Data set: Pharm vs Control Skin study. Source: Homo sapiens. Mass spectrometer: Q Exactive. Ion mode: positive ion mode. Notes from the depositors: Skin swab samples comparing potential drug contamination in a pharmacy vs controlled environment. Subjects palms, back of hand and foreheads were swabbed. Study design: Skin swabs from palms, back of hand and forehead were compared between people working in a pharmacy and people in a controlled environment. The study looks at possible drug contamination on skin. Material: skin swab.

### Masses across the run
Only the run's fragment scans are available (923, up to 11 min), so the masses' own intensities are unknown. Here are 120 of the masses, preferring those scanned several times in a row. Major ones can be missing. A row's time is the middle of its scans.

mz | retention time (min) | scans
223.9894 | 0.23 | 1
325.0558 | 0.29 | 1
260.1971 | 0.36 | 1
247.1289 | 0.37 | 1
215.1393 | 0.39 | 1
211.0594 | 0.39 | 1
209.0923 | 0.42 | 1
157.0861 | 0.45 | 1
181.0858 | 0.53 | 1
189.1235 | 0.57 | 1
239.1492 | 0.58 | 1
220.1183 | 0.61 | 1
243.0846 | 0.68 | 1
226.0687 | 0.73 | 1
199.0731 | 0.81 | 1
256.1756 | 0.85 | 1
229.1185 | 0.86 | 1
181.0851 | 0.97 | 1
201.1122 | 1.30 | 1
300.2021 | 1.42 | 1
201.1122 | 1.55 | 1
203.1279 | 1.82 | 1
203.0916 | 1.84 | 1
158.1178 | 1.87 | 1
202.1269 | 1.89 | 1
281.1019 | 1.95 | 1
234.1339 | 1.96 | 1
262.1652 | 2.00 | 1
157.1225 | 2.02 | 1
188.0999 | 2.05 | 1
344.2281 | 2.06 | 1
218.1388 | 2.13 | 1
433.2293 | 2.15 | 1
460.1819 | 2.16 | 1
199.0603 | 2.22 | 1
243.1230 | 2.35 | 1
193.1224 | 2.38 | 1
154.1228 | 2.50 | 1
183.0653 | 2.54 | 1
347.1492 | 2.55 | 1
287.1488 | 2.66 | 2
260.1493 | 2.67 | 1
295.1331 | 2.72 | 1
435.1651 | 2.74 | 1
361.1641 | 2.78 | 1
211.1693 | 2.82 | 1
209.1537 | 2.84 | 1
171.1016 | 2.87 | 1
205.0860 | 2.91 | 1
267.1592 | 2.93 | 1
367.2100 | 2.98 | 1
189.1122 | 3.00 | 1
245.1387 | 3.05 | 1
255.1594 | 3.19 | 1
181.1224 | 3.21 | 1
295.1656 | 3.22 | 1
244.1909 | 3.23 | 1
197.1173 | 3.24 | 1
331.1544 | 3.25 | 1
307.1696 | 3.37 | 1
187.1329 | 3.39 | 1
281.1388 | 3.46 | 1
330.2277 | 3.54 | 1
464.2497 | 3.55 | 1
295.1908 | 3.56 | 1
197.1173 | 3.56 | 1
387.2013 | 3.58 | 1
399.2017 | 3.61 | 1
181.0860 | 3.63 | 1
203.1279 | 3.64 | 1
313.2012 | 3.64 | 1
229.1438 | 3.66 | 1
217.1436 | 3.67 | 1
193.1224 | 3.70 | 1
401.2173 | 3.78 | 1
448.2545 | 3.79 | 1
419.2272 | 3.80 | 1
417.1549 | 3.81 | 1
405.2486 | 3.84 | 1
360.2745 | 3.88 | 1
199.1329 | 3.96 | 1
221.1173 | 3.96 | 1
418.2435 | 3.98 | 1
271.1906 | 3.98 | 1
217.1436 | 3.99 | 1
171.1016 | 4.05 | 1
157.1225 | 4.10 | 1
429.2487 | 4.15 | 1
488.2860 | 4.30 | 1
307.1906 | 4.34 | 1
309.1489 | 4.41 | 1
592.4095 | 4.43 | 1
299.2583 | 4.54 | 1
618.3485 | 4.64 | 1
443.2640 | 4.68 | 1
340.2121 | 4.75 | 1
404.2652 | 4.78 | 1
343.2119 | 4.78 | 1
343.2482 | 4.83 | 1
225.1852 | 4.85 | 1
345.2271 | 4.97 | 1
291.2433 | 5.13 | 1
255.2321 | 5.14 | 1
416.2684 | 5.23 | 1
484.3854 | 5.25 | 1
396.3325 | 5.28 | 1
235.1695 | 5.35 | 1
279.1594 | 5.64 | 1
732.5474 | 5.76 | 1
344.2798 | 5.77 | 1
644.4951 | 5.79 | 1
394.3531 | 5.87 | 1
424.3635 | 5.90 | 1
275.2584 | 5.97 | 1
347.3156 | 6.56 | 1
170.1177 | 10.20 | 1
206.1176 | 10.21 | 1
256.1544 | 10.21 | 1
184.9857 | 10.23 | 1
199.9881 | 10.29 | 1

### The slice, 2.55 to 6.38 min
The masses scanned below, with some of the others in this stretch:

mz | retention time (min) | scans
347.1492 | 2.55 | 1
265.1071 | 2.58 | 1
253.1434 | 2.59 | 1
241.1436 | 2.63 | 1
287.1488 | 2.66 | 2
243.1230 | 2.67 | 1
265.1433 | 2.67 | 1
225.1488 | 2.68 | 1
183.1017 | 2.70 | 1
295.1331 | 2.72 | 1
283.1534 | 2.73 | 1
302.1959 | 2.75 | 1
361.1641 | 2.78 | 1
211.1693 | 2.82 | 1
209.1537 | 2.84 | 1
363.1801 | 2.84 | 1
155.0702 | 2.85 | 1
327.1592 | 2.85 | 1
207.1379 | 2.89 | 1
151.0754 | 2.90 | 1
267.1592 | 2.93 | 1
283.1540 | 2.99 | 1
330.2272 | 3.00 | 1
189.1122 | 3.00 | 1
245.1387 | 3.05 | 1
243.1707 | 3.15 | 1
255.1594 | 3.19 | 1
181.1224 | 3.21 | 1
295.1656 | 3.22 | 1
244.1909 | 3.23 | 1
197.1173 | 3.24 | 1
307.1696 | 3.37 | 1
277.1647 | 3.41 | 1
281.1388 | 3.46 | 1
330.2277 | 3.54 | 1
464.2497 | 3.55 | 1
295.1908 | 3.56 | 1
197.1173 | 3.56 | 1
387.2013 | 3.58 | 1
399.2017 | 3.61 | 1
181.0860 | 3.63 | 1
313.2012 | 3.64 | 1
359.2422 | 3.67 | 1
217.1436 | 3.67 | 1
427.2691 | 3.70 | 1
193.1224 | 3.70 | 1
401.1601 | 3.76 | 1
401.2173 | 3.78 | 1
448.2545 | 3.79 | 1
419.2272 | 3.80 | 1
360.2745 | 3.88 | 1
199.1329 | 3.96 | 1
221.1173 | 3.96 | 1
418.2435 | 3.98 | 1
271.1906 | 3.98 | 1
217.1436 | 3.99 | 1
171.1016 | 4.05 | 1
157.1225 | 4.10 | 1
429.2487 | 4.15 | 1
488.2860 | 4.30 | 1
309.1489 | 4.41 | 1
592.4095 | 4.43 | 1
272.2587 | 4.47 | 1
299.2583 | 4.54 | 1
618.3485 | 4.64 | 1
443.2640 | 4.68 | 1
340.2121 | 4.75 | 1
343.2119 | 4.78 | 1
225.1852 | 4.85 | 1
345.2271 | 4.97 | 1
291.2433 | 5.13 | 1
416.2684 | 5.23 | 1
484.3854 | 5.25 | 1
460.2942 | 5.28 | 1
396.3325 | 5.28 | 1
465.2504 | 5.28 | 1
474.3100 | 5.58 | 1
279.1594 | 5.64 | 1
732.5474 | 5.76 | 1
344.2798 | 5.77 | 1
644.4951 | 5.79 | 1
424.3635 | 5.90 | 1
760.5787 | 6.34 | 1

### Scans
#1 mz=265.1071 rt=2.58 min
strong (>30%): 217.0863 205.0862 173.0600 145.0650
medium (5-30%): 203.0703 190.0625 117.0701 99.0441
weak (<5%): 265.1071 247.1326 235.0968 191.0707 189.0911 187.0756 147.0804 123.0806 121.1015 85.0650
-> Composition C14H17O5+; not identified further.
Peak formulas, by exact mass:
- 265.1071: C14H17O5+ precursor
- 235.0968: C13H15O4+ (loss of CH2O)
- 217.0863: C13H13O3+ (loss of CH4O2)
- 205.0862: C12H13O3+ (loss of C2H4O2)
- 203.0703: C12H11O3+ (loss of C2H6O2)
- 191.0707: C11H11O3+ (loss of C3H6O2)
- 190.0625: C11H10O3+•
- 173.0600: C11H9O2+ (loss of C3H8O3)
- 147.0804: C10H11O+ (loss of C4H6O4)
- 145.0650: C10H9O+ (loss of C4H8O4)
- 117.0701: C9H9+ (loss of C5H8O5)
- 99.0441: C5H7O2+ (loss of C9H10O3)

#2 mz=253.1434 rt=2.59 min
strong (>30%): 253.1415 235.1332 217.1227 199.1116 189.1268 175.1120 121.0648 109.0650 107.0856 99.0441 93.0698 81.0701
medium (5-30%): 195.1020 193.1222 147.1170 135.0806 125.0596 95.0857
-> Composition C14H21O4+; not identified further.
Peak formulas, by exact mass:
- 253.1415: C14H21O4+ precursor
- 235.1332: C14H19O3+ (loss of H2O)
- 217.1227: C14H17O2+ (loss of 2 H2O)
- 199.1116: C14H15O+ (loss of 3 H2O)
- 195.1020: C11H15O3+ (loss of C3H6O)
- 193.1222: C12H17O2+ (loss of C2H4O2)
- 189.1268: C13H17O+ (loss of CH2O2 + H2O)
- 175.1120: C12H15O+ (loss of C2H6O3)
- 147.1170: C11H15+ (loss of C3H6O4)
- 135.0806: C9H11O+ (loss of C5H10O3)
- 125.0596: C7H9O2+ (loss of C7H12O2)
- 121.0648: C8H9O+ (loss of C6H12O3)
- 109.0650: C7H9O+ (loss of C7H12O3)
- 107.0856: C8H11+ (loss of C6H10O4)
- 99.0441: C5H7O2+ (loss of C9H14O2)
- 95.0857: C7H11+ (loss of C7H10O4)
- 93.0698: C7H9+ (loss of C7H12O4)
- 81.0701: C6H9+ (loss of C8H12O4)

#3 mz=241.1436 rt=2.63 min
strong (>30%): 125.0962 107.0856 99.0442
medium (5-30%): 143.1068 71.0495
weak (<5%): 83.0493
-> C13H21O4+; most likely C13H20O4 as [M+H]+. No structure assigned.
Peak formulas, by exact mass:
- 143.1068: C8H15O2+ (loss of C5H6O2)
- 125.0962: C8H13O+ (loss of C5H8O3)
- 107.0856: C8H11+ (loss of C5H10O4)
- 99.0442: C5H7O2+ (loss of C8H14O2)
- 71.0495: C4H7O+ (loss of C9H14O3)
Structure candidates for C13H20O4 [M+H]+, most likely first:
- 6,6-dimethylundecane-2,5,7,10-tetrone, CC(=O)CCC(=O)C(C)(C)C(=O)CCC(C)=O (in silico), p=0.13
- tridecane-2,5,9,12-tetrone, CC(=O)CCC(=O)CCCC(=O)CCC(C)=O, p=0.08
- CC12CCC3(OO1)C(C)(C)CCC(=O)C3(C)O2, p=0.03
- none of these, p=0.76

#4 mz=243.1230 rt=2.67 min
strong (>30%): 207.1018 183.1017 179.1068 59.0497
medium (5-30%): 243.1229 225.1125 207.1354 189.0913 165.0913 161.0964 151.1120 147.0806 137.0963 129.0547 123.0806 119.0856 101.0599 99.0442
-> Composition C12H19O5+; not identified further.
Peak formulas, by exact mass:
- 243.1229: C12H19O5+ precursor
- 225.1125: C12H17O4+ (loss of H2O)
- 207.1018: C12H15O3+ (loss of 2 H2O)
- 189.0913: C12H13O2+ (loss of 3 H2O)
- 183.1017: C10H15O3+ (loss of C2H4O2)
- 179.1068: C11H15O2+ (loss of CH2O2 + H2O)
- 165.0913: C10H13O2+ (loss of C2H6O3)
- 161.0964: C11H13O+
- 151.1120: C10H15O+ (loss of C2H4O4)
- 147.0806: C10H11O+
- 137.0963: C9H13O+ (loss of C3H6O4)
- 129.0547: C6H9O3+ (loss of C6H10O2)
- 119.0856: C9H11+ (loss of C3H8O5)
- 101.0599: C5H9O2+ (loss of C7H10O3)
- 99.0442: C5H7O2+ (loss of C7H12O3)
- 59.0497: C3H7O+ (loss of C9H12O4)

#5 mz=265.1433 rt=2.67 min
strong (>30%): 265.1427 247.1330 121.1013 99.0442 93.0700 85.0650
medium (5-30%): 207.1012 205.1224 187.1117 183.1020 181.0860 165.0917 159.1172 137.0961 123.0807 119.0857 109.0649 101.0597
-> Composition C15H21O4+; not identified further.
Peak formulas, by exact mass:
- 265.1427: C15H21O4+ precursor
- 247.1330: C15H19O3+ (loss of H2O)
- 207.1012: C12H15O3+ (loss of C3H6O)
- 205.1224: C13H17O2+ (loss of C2H4O2)
- 187.1117: C13H15O+ (loss of C2H6O3)
- 183.1020: C10H15O3+ (loss of C5H6O)
- 181.0860: C10H13O3+ (loss of C5H8O)
- 165.0917: C10H13O2+ (loss of C5H8O2)
- 159.1172: C12H15+ (loss of C3H6O4)
- 137.0961: C9H13O+ (loss of C6H8O3)
- 121.1013: C9H13+ (loss of C6H8O4)
- 119.0857: C9H11+ (loss of C6H10O4)
- 109.0649: C7H9O+ (loss of C8H12O3)
- 101.0597: C5H9O2+ (loss of C10H12O2)
- 99.0442: C5H7O2+ (loss of C10H14O2)
- 93.0700: C7H9+ (loss of C8H12O4)
- 85.0650: C5H9O+ (loss of C10H12O3)

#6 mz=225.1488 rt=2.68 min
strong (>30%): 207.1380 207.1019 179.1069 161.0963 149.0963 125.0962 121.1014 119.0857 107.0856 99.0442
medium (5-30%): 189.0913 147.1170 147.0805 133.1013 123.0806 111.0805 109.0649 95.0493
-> C13H21O3+; most likely C13H20O3 as [M+H]+. No structure assigned.
Peak formulas, by exact mass:
- 207.1380: C13H19O2+ (loss of H2O)
- 179.1069: C11H15O2+ (loss of C2H6O)
- 161.0963: C11H13O+
- 149.0963: C10H13O+ (loss of C3H8O2)
- 147.1170: C11H15+ (loss of C2H6O3)
- 147.0805: C10H11O+
- 133.1013: C10H13+ (loss of C3H8O3)
- 125.0962: C8H13O+ (loss of C5H8O2)
- 121.1014: C9H13+ (loss of C4H8O3)
- 119.0857: C9H11+ (loss of C4H10O3)
- 111.0805: C7H11O+ (loss of C6H10O2)
- 109.0649: C7H9O+ (loss of C6H12O2)
- 107.0856: C8H11+ (loss of C5H10O3)
- 99.0442: C5H7O2+ (loss of C8H14O)
- 95.0493: C6H7O+ (loss of C7H14O2)

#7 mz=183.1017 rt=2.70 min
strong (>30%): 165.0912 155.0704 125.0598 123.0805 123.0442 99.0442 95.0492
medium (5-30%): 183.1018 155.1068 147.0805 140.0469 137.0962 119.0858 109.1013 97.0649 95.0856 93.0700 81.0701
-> Composition C10H15O3+; not identified further.
Peak formulas, by exact mass:
- 183.1018: C10H15O3+ precursor
- 165.0912: C10H13O2+ (loss of H2O)
- 155.1068: C9H15O2+ (loss of CO)
- 155.0704: C8H11O3+ (loss of C2H4)
- 147.0805: C10H11O+ (loss of 2 H2O)
- 140.0469: C7H8O3+•
- 137.0962: C9H13O+ (loss of CH2O2)
- 125.0598: C7H9O2+ (loss of C3H6O)
- 123.0442: C7H7O2+ (loss of C3H8O)
- 119.0858: C9H11+ (loss of CH2O2 + H2O)
- 109.1013: C8H13+ (loss of C2H2O3)
- 99.0442: C5H7O2+ (loss of C5H8O)
- 97.0649: C6H9O+ (loss of C4H6O2)
- 95.0856: C7H11+ (loss of C3H4O3)
- 95.0492: C6H7O+ (loss of C4H8O2)
- 93.0700: C7H9+ (loss of C3H6O3)
- 81.0701: C6H9+ (loss of C4H6O3)

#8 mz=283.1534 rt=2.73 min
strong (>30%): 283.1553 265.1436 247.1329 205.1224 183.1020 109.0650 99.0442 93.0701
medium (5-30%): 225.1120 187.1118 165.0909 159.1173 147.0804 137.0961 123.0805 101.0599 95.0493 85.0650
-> Formula only (level 4): ion C15H23O5+; adduct uncertain.
Peak formulas, by exact mass:
- 283.1553: C15H23O5+ precursor
- 265.1436: C15H21O4+ (loss of H2O)
- 247.1329: C15H19O3+ (loss of 2 H2O)
- 225.1120: C12H17O4+ (loss of C3H6O)
- 205.1224: C13H17O2+ (loss of C2H6O3)
- 187.1118: C13H15O+
- 183.1020: C10H15O3+ (loss of C5H8O2)
- 165.0909: C10H13O2+ (loss of C5H10O3)
- 159.1173: C12H15+ (loss of C3H8O5)
- 147.0804: C10H11O+ (loss of C5H12O4)
- 137.0961: C9H13O+ (loss of C6H10O4)
- 109.0650: C7H9O+ (loss of C8H14O4)
- 101.0599: C5H9O2+ (loss of C10H14O3)
- 99.0442: C5H7O2+ (loss of C10H16O3)
- 95.0493: C6H7O+ (loss of C9H16O4)
- 93.0701: C7H9+ (loss of C8H14O5)
- 85.0650: C5H9O+ (loss of C10H14O4)

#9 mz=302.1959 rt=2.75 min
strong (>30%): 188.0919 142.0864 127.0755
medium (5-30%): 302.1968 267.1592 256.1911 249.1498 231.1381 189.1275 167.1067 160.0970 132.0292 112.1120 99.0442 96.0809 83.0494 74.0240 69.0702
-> C15H28NO5+; most likely C15H27NO5 as [M+H]+. No structure assigned. Class: Carboxylic acids and derivatives.
Peak formulas, by exact mass:
- 302.1968: C15H28NO5+ precursor
- 267.1592: C15H23O4+ (loss of H2O + NH3)
- 256.1911: C14H26NO3+ (loss of CH2O2)
- 249.1498: C15H21O3+ (loss of 2 H2O + NH3)
- 231.1381: C15H19O2+
- 189.1275: C13H17O+
- 188.0919: C8H14NO4+ (loss of C7H14O)
- 167.1067: C10H15O2+ (loss of C5H13NO3)
- 160.0970: C7H14NO3+ (loss of C8H14O2)
- 142.0864: C7H12NO2+ (loss of C8H16O3)
- 132.0292: C4H6NO4+ (loss of C11H22O)
- 127.0755: C7H11O2+ (loss of C8H17NO3)
- 112.1120: C7H14N+ (loss of C8H14O5)
- 99.0442: C5H7O2+
- 96.0809: C6H10N+
- 83.0494: C5H7O+
- 74.0240: C2H4NO2+
- 69.0702: C5H9+

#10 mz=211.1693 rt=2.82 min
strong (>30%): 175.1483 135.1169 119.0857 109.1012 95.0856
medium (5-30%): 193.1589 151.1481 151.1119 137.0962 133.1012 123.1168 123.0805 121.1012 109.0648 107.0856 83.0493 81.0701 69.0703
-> C13H23O2+; most likely C13H22O2 as [M+H]+. No structure assigned.
Peak formulas, by exact mass:
- 193.1589: C13H21O+ (loss of H2O)
- 175.1483: C13H19+ (loss of 2 H2O)
- 151.1481: C11H19+ (loss of C2H4O2)
- 151.1119: C10H15O+ (loss of C3H8O)
- 137.0962: C9H13O+ (loss of C4H10O)
- 135.1169: C10H15+ (loss of C3H8O2)
- 133.1012: C10H13+
- 123.1168: C9H15+ (loss of C4H8O2)
- 121.1012: C9H13+ (loss of C4H10O2)
- 109.1012: C8H13+ (loss of C5H10O2)
- 109.0648: C7H9O+ (loss of C6H14O)
- 107.0856: C8H11+ (loss of C5H12O2)
- 95.0856: C7H11+ (loss of C6H12O2)
- 83.0493: C5H7O+ (loss of C8H16O)
- 81.0701: C6H9+ (loss of C7H14O2)
- 69.0703: C5H9+ (loss of C8H14O2)

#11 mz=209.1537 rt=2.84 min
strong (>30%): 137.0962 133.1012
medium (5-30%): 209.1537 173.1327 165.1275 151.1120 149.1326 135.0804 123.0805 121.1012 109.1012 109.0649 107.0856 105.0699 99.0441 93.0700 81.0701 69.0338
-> Composition C13H21O2+; not identified further.
Peak formulas, by exact mass:
- 209.1537: C13H21O2+ precursor
- 173.1327: C13H17+ (loss of 2 H2O)
- 165.1275: C11H17O+ (loss of C2H4O)
- 151.1120: C10H15O+ (loss of C3H6O)
- 149.1326: C11H17+ (loss of C2H4O2)
- 137.0962: C9H13O+ (loss of C4H8O)
- 135.0804: C9H11O+ (loss of C4H10O)
- 133.1012: C10H13+ (loss of C3H8O2)
- 121.1012: C9H13+ (loss of C4H8O2)
- 109.1012: C8H13+ (loss of C5H8O2)
- 109.0649: C7H9O+ (loss of C6H12O)
- 107.0856: C8H11+ (loss of C5H10O2)
- 105.0699: C8H9+ (loss of C5H12O2)
- 99.0441: C5H7O2+ (loss of C8H14)
- 93.0700: C7H9+ (loss of C6H12O2)
- 81.0701: C6H9+ (loss of C7H12O2)
- 69.0338: C4H5O+ (loss of C9H16O)

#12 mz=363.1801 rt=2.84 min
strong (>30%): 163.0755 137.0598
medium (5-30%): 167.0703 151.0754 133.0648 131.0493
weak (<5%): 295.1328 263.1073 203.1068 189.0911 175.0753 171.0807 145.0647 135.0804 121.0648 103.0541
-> Tentative: Secoisolariciresinol (C20H26O6, [M+H]+), COc1cc(CC(CO)C(CO)Cc2ccc(O)c(OC)c2)ccc1O, or a close isomer. Class: Dibenzylbutane lignans.
Peak formulas, by exact mass:
- 203.1068: C13H15O2+ (loss of C7H12O4)
- 189.0911: C12H13O2+ (loss of C8H14O4)
- 175.0753: C11H11O2+ (loss of C9H16O4)
- 171.0807: C12H11O+ (loss of C8H16O5)
- 163.0755: C10H11O2+
- 151.0754: C9H11O2+
- 145.0647: C10H9O+
- 137.0598: C8H9O2+
- 135.0804: C9H11O+
- 133.0648: C9H9O+
- 131.0493: C9H7O+
- 103.0541: C8H7+

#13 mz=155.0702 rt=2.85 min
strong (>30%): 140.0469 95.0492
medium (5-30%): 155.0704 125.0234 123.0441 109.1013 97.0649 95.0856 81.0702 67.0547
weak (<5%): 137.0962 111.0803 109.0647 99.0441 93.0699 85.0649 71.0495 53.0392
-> Composition C8H11O3+; not identified further.
Peak formulas, by exact mass:
- 155.0704: C8H11O3+ precursor
- 140.0469: C7H8O3+•
- 125.0234: C6H5O3+ (loss of C2H6)
- 123.0441: C7H7O2+ (loss of CH4O)
- 109.0647: C7H9O+ (loss of CH2O2)
- 97.0649: C6H9O+ (loss of C2H2O2)
- 95.0492: C6H7O+ (loss of C2H4O2)
- 81.0702: C6H9+ (loss of C2H2O3)
- 67.0547: C5H7+ (loss of C3H4O3)

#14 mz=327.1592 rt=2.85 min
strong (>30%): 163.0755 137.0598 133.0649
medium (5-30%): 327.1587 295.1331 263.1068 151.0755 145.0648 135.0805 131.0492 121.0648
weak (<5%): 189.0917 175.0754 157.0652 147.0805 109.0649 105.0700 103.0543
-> Appears at about the same time as scan 12, and together they fit one molecule, C20H26O6, as [M+H]+ there and [M+H-2H2O]+ here. So this ion is probably C20H23O4+.
Peak formulas, by exact mass:
- 327.1587: C20H23O4+ precursor
- 295.1331: C19H19O3+ (loss of CH4O)
- 263.1068: C18H15O2+
- 163.0755: C10H11O2+ (loss of C10H12O2)
- 151.0755: C9H11O2+ (loss of C11H12O2)
- 145.0648: C10H9O+ (loss of C10H14O3)
- 137.0598: C8H9O2+ (loss of C12H14O2)
- 135.0805: C9H11O+ (loss of C11H12O3)
- 133.0649: C9H9O+ (loss of C11H14O3)
- 131.0492: C9H7O+ (loss of C11H16O3)
- 121.0648: C8H9O+
- 103.0543: C8H7+

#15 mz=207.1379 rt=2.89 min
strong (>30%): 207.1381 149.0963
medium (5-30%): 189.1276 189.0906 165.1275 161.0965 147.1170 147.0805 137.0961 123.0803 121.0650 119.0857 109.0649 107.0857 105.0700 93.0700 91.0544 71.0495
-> Composition C13H19O2+; not identified further.
Peak formulas, by exact mass:
- 207.1381: C13H19O2+ precursor
- 189.1276: C13H17O+ (loss of H2O)
- 165.1275: C11H17O+ (loss of C2H2O)
- 161.0965: C11H13O+ (loss of C2H6O)
- 149.0963: C10H13O+ (loss of C3H6O)
- 147.1170: C11H15+ (loss of C2H4O2)
- 147.0805: C10H11O+ (loss of C3H8O)
- 137.0961: C9H13O+ (loss of C4H6O)
- 121.0650: C8H9O+ (loss of C5H10O)
- 119.0857: C9H11+ (loss of C4H8O2)
- 109.0649: C7H9O+ (loss of C6H10O)
- 107.0857: C8H11+ (loss of C5H8O2)
- 105.0700: C8H9+ (loss of C5H10O2)
- 93.0700: C7H9+ (loss of C6H10O2)
- 91.0544: C7H7+ (loss of C6H12O2)
- 71.0495: C4H7O+ (loss of C9H12O)

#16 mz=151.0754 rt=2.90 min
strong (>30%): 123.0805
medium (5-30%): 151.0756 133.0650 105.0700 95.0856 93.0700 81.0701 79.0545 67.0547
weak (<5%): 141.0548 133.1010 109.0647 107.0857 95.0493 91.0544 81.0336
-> Composition C9H11O2+; not identified further. May be an in-source fragment.
Peak formulas, by exact mass:
- 151.0756: C9H11O2+ precursor
- 133.0650: C9H9O+ (loss of H2O)
- 109.0647: C7H9O+ (loss of C2H2O)
- 107.0857: C8H11+ (loss of CO2)
- 105.0700: C8H9+ (loss of CH2O2)
- 95.0856: C7H11+ (loss of C2O2)
- 93.0700: C7H9+ (loss of C2H2O2)
- 81.0701: C6H9+ (loss of C3H2O2)
- 79.0545: C6H7+ (loss of C3H4O2)
- 67.0547: C5H7+ (loss of C4H4O2)

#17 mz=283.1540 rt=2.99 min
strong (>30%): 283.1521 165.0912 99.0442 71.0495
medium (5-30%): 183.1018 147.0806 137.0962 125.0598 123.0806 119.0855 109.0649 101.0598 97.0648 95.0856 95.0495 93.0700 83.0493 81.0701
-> Composition C15H23O5+; not identified further.
Peak formulas, by exact mass:
- 283.1521: C15H23O5+ precursor
- 183.1018: C10H15O3+ (loss of C5H8O2)
- 165.0912: C10H13O2+ (loss of C5H10O3)
- 147.0806: C10H11O+ (loss of C5H12O4)
- 137.0962: C9H13O+ (loss of C6H10O4)
- 125.0598: C7H9O2+ (loss of C8H14O3)
- 119.0855: C9H11+ (loss of C6H12O5)
- 109.0649: C7H9O+ (loss of C8H14O4)
- 101.0598: C5H9O2+ (loss of C10H14O3)
- 99.0442: C5H7O2+ (loss of C10H16O3)
- 97.0648: C6H9O+ (loss of C9H14O4)
- 95.0856: C7H11+ (loss of C8H12O5)
- 95.0495: C6H7O+ (loss of C9H16O4)
- 93.0700: C7H9+ (loss of C8H14O5)
- 83.0493: C5H7O+
- 81.0701: C6H9+
- 71.0495: C4H7O+

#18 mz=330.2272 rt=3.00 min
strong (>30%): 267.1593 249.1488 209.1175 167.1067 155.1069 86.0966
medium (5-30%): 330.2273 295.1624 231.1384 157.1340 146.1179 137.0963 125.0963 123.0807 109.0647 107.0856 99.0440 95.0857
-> Composition C17H32NO5+; not identified further.
Peak formulas, by exact mass:
- 330.2273: C17H32NO5+ precursor
- 267.1593: C15H23O4+
- 249.1488: C15H21O3+
- 231.1384: C15H19O2+
- 167.1067: C10H15O2+ (loss of C7H17NO3)
- 155.1069: C9H15O2+ (loss of C8H17NO3)
- 137.0963: C9H13O+ (loss of C8H19NO4)
- 125.0963: C8H13O+
- 109.0647: C7H9O+
- 107.0856: C8H11+
- 99.0440: C5H7O2+
- 95.0857: C7H11+

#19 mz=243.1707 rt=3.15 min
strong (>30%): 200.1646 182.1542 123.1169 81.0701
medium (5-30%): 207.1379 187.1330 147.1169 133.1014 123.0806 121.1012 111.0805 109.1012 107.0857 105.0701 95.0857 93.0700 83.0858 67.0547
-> C12H23N2O3+; most likely C12H22N2O3 as [M+H]+. No structure assigned.
Peak formulas, by exact mass:
- 200.1646: C11H22NO2+ (loss of HNCO)
- 187.1330: C10H19O3+ (loss of C2H4N2)
- 182.1542: C11H20NO+ (loss of CH3NO2)
- 147.1169: C11H15+
- 133.1014: C10H13+
- 123.1169: C9H15+ (loss of C3H8N2O3)
- 121.1012: C9H13+ (loss of C3H10N2O3)
- 111.0805: C7H11O+ (loss of C5H12N2O2)
- 109.1012: C8H13+ (loss of C4H10N2O3)
- 107.0857: C8H11+ (loss of C4H12N2O3)
- 105.0701: C8H9+
- 95.0857: C7H11+ (loss of C5H12N2O3)
- 93.0700: C7H9+ (loss of C5H14N2O3)
- 83.0858: C6H11+ (loss of C6H12N2O3)
- 81.0701: C6H9+ (loss of C6H14N2O3)
- 67.0547: C5H7+ (loss of C7H16N2O3)

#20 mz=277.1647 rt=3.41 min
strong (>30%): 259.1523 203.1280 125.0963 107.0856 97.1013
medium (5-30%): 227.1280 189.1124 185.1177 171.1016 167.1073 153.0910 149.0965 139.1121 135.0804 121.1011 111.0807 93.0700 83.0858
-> C13H25O6+; most likely C13H24O6 as [M+H]+. No structure assigned.
Peak formulas, by exact mass:
- 227.1280: C12H19O4+
- 203.1280: C10H19O4+ (loss of C3H6O2)
- 189.1124: C9H17O4+ (loss of C4H8O2)
- 185.1177: C10H17O3+ (loss of C3H8O3)
- 171.1016: C9H15O3+ (loss of C4H10O3)
- 167.1073: C10H15O2+
- 149.0965: C10H13O+
- 139.1121: C9H15O+ (loss of C4H10O5)
- 135.0804: C9H11O+
- 125.0963: C8H13O+ (loss of C5H12O5)
- 121.1011: C9H13+
- 111.0807: C7H11O+ (loss of C6H14O5)
- 107.0856: C8H11+
- 97.1013: C7H13+ (loss of C6H12O6)
- 93.0700: C7H9+
- 83.0858: C6H11+ (loss of C7H14O6)
Structure candidates for C13H24O6 [M+H]+, most likely first:
- 9-O-(2,3-dihydroxypropyl) 1-O-methyl nonanedioate, COC(=O)CCCCCCCC(=O)OCC(O)CO (in silico), p=0.14
- none of these, p=0.86

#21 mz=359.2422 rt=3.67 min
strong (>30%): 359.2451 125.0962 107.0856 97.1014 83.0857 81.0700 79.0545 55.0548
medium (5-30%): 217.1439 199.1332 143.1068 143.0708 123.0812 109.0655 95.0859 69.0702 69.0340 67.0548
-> Level 3: related to the [M+H]+ ion of Dibutyl nonanedioate, CCCCOC(=O)CCCCCCCC(=O)OCCCC, with +C2H2O2 (+58.0055 Da). Ion C19H35O6+, neutral C19H34O6. The link is tentative.
Peak formulas, by exact mass:
- 359.2451: C19H35O6+ precursor
- 143.1068: C8H15O2+
- 143.0708: C7H11O3+
- 125.0962: C8H13O+
- 107.0856: C8H11+
- 97.1014: C7H13+
- 83.0857: C6H11+
- 81.0700: C6H9+
- 79.0545: C6H7+
- 69.0702: C5H9+
- 69.0340: C4H5O+
- 67.0548: C5H7+
- 55.0548: C4H7+

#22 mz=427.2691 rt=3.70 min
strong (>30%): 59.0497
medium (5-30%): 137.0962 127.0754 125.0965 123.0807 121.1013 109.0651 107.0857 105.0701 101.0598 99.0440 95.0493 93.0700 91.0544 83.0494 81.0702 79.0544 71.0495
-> Precursor ion composition C23H39O7+; no structure assigned.
Peak formulas, by exact mass:
- 137.0962: C9H13O+
- 127.0754: C7H11O2+
- 125.0965: C8H13O+
- 121.1013: C9H13+
- 109.0651: C7H9O+
- 107.0857: C8H11+
- 105.0701: C8H9+
- 101.0598: C5H9O2+
- 99.0440: C5H7O2+
- 95.0493: C6H7O+
- 93.0700: C7H9+
- 91.0544: C7H7+
- 83.0494: C5H7O+
- 81.0702: C6H9+
- 79.0544: C6H7+
- 71.0495: C4H7O+
- 59.0497: C3H7O+

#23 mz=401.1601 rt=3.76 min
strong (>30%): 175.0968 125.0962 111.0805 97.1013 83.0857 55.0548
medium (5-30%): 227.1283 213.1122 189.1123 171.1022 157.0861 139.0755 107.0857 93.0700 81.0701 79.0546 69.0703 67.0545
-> Precursor ion composition C22H25O7+; no structure assigned.
Peak formulas, by exact mass:
- 227.1283: C12H19O4+ (loss of C10H6O3)
- 213.1122: C11H17O4+ (loss of C11H8O3)
- 189.1123: C9H17O4+
- 175.0968: C8H15O4+
- 171.1022: C9H15O3+
- 157.0861: C8H13O3+
- 139.0755: C8H11O2+
- 125.0962: C8H13O+
- 111.0805: C7H11O+
- 107.0857: C8H11+
- 97.1013: C7H13+
- 93.0700: C7H9+
- 83.0857: C6H11+
- 81.0701: C6H9+
- 79.0546: C6H7+
- 69.0703: C5H9+
- 67.0545: C5H7+
- 55.0548: C4H7+

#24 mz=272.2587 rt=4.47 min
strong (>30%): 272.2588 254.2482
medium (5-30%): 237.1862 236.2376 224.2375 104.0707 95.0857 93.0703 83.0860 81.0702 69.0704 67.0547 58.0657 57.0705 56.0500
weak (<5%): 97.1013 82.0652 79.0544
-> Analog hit: SPB 17:1;O2 | [M+H]+ | delta -14.0157 | -CH2. So [M+H]+ of C16H33NO2. The link is tentative.
Peak formulas, by exact mass:
- 272.2588: C16H34NO2+ precursor
- 254.2482: C16H32NO+ (loss of H2O)
- 236.2376: C16H30N+ (loss of 2 H2O)
- 224.2375: C15H30N+ (loss of CH4O2)
- 97.1013: C7H13+ (loss of C9H21NO2)
- 95.0857: C7H11+
- 93.0703: C7H9+
- 83.0860: C6H11+ (loss of C10H23NO2)
- 82.0652: C5H8N+
- 81.0702: C6H9+
- 79.0544: C6H7+
- 69.0704: C5H9+
- 67.0547: C5H7+
- 57.0705: C4H9+
- 56.0500: C3H6N+

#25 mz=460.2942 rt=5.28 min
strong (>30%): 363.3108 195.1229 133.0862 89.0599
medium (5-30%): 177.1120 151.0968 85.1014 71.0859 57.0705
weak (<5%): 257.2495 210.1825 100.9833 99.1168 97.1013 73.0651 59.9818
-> Likely CCCCCCCCCCCCOCCOCCOCCOCCOS(=O)(=O)O or a close isomer (C20H42O8S, [M+NH4]+). Class: Organic sulfuric acids and derivatives.
Peak formulas, by exact mass:
- 363.3108: C20H43O5+ (loss of H3NO3S)
- 195.1229: C8H19O5+
- 177.1120: C8H17O4+
- 151.0968: C6H15O4+
- 133.0862: C6H13O3+
- 89.0599: C4H9O2+
- 85.1014: C6H13+
- 71.0859: C5H11+
- 57.0705: C4H9+

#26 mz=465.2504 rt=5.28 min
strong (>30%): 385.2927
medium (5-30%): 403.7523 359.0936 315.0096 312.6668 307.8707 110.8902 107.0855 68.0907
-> Appears at about the same time as scan 25, and together they fit one molecule, C20H42O8S, as [M+NH4]+ there and [M+Na]+ here. Likely CCCCCCCCCCCCOCCOCCOCCOCCOS(=O)(=O)O or a close isomer (C20H42O8S, [M+Na]+). Class: Organic sulfuric acids and derivatives. This ion alone may not settle the call.
Peak formulas, by exact mass:
- 385.2927: C20H42NaO5+ (loss of SO3)
- 107.0855: C8H11+

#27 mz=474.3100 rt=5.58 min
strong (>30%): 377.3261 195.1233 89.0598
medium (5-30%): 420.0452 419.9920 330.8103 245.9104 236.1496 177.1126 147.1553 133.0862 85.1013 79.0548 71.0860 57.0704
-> Composition C21H48NO8S+; not identified further. Class: Organic sulfuric acids and derivatives.
Peak formulas, by exact mass:
- 377.3261: C21H45O5+ (loss of H3NO3S)
- 236.1496: C10H22NO5+
- 195.1233: C8H19O5+
- 177.1126: C8H17O4+
- 133.0862: C6H13O3+
- 89.0598: C4H9O2+
- 85.1013: C6H13+
- 79.0548: C6H7+
- 71.0860: C5H11+
- 57.0704: C4H9+

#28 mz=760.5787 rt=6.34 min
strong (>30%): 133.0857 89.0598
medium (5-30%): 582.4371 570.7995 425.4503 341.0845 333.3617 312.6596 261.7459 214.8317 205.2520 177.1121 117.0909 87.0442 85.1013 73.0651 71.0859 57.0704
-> C38H82NO13+; most likely C38H78O13 as [M+NH4]+. No structure assigned. Class: Organooxygen compounds.
Peak formulas, by exact mass:
- 177.1121: C8H17O4+
- 133.0857: C6H13O3+
- 117.0909: C6H13O2+
- 89.0598: C4H9O2+
- 87.0442: C4H7O2+
- 85.1013: C6H13+
- 73.0651: C4H9O+
- 71.0859: C5H11+
- 57.0704: C4H9+
Structure candidates for C38H78O13 [M+NH4]+, most likely first:
- CCCCCCCCCCCCCCOCCOCCOCCOCCOCCOCCOCCOCCOCCOCCOCCOCCO, p=0.52
- none of these, p=0.48

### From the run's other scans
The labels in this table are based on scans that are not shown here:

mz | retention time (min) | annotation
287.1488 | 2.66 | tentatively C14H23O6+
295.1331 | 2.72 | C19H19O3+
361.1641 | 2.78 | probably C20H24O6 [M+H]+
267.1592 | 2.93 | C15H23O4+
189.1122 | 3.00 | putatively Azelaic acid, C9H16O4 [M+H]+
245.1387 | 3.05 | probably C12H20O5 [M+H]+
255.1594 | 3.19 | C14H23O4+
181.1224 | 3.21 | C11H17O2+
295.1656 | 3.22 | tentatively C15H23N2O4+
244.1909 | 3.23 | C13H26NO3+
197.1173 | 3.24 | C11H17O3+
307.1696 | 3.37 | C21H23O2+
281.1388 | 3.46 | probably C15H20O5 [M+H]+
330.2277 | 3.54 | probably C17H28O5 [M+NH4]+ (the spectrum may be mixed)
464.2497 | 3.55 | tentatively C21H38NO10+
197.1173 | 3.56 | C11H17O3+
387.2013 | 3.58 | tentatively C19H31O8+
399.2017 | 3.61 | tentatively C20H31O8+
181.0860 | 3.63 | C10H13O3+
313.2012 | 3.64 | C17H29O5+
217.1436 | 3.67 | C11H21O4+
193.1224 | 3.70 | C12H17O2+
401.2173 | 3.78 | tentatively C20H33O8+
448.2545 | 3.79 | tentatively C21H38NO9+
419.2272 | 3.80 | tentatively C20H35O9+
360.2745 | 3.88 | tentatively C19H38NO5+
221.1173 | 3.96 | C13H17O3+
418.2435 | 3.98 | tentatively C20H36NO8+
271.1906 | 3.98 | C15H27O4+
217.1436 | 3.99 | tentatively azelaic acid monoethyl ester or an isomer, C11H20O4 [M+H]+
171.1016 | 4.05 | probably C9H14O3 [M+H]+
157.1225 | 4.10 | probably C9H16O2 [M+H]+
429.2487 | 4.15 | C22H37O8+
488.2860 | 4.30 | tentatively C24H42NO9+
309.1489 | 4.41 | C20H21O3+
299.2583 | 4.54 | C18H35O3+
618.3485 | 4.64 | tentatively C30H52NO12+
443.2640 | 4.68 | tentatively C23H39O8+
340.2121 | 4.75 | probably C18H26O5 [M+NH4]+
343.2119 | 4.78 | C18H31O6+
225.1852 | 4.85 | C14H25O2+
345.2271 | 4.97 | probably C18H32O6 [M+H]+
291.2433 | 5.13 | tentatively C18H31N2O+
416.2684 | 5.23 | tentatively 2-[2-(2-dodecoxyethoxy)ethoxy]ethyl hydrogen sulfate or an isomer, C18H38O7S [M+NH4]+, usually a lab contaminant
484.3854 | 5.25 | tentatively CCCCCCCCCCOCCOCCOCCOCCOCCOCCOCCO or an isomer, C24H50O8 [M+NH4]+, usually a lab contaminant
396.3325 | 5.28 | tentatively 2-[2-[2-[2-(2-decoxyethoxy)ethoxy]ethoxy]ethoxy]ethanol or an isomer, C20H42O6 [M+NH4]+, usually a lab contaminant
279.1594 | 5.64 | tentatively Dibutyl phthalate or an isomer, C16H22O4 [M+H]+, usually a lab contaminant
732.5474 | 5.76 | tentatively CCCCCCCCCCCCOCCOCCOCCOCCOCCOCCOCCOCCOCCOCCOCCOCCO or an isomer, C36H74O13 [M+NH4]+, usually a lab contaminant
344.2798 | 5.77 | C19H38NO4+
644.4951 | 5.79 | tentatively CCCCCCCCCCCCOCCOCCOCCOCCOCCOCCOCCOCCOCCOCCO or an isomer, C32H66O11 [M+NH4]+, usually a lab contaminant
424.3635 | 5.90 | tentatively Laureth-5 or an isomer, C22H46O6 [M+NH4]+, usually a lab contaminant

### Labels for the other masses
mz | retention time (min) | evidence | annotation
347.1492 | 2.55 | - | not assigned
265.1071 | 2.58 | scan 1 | C14H17O5+
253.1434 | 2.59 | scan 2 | C14H21O4+
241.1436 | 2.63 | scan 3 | probably C13H20O4 [M+H]+
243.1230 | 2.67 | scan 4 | C12H19O5+
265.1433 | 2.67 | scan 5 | C15H21O4+
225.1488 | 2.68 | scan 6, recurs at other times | probably C13H20O3 [M+H]+ (perhaps background, or a peak's tail)
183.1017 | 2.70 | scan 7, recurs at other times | C10H15O3+ (perhaps background, or a peak's tail)
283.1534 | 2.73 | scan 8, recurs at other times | C15H23O5+ (perhaps background, or a peak's tail)
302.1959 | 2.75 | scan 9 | probably C15H27NO5 [M+H]+
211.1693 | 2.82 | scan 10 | probably C13H22O2 [M+H]+
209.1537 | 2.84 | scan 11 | C13H21O2+
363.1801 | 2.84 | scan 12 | tentatively Secoisolariciresinol or an isomer, C20H26O6 [M+H]+
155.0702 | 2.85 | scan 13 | C8H11O3+
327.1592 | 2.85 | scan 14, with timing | probably [M+H-2H2O]+ of the molecule that gives 363.1801 (tentatively Secoisolariciresinol or an isomer)
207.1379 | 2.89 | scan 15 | C13H19O2+
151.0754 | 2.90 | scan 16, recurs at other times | C9H11O2+ (perhaps background, or a peak's tail)
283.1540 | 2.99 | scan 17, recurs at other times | C15H23O5+ (perhaps background, or a peak's tail)
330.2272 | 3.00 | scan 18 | C17H32NO5+
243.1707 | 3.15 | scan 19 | probably C12H22N2O3 [M+H]+
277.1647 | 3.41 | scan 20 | probably C13H24O6 [M+H]+
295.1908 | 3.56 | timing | probably [M+H-H2O]+ of the molecule that gives 330.2277 (C17H28O5)
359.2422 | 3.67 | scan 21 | probably C19H34O6 [M+H]+
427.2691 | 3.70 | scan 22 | C23H39O7+
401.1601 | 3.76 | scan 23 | C22H25O7+
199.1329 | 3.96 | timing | probably [M+H-H2O]+ of the molecule that gives 217.1436 (tentatively azelaic acid monoethyl ester or an isomer)
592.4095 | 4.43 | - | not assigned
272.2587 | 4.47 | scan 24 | probably C16H33NO2 [M+H]+
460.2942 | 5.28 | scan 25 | likely CCCCCCCCCCCCOCCOCCOCCOCCOS(=O)(=O)O or an isomer, C20H42O8S [M+NH4]+, usually a lab contaminant
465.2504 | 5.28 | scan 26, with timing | probably [M+Na]+ of the molecule that gives 460.2942 (likely CCCCCCCCCCCCOCCOCCOCCOCCOS(=O)(=O)O or an isomer), usually a lab contaminant
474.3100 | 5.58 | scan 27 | C21H48NO8S+
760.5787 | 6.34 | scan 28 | probably C38H78O13 [M+NH4]+

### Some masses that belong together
- At 2.84 min, 2 masses probably come from one molecule, tentatively Secoisolariciresinol or an isomer (C20H26O6): 363.1801 [M+H]+ and 327.1592 [M+H-2H2O]+.
- At 3.54 min, 2 masses probably come from one molecule, C17H28O5: 330.2277 [M+NH4]+ and 295.1908 [M+H-H2O]+.
- At 3.99 min, 2 masses probably come from one molecule, tentatively azelaic acid monoethyl ester or an isomer (C11H20O4): 217.1436 [M+H]+ and 199.1329 [M+H-H2O]+.
- At 5.28 min, 2 masses probably come from one molecule, likely CCCCCCCCCCCCOCCOCCOCCOCCOS(=O)(=O)O or an isomer (C20H42O8S), usually a lab contaminant: 460.2942 [M+NH4]+ and 465.2504 [M+Na]+.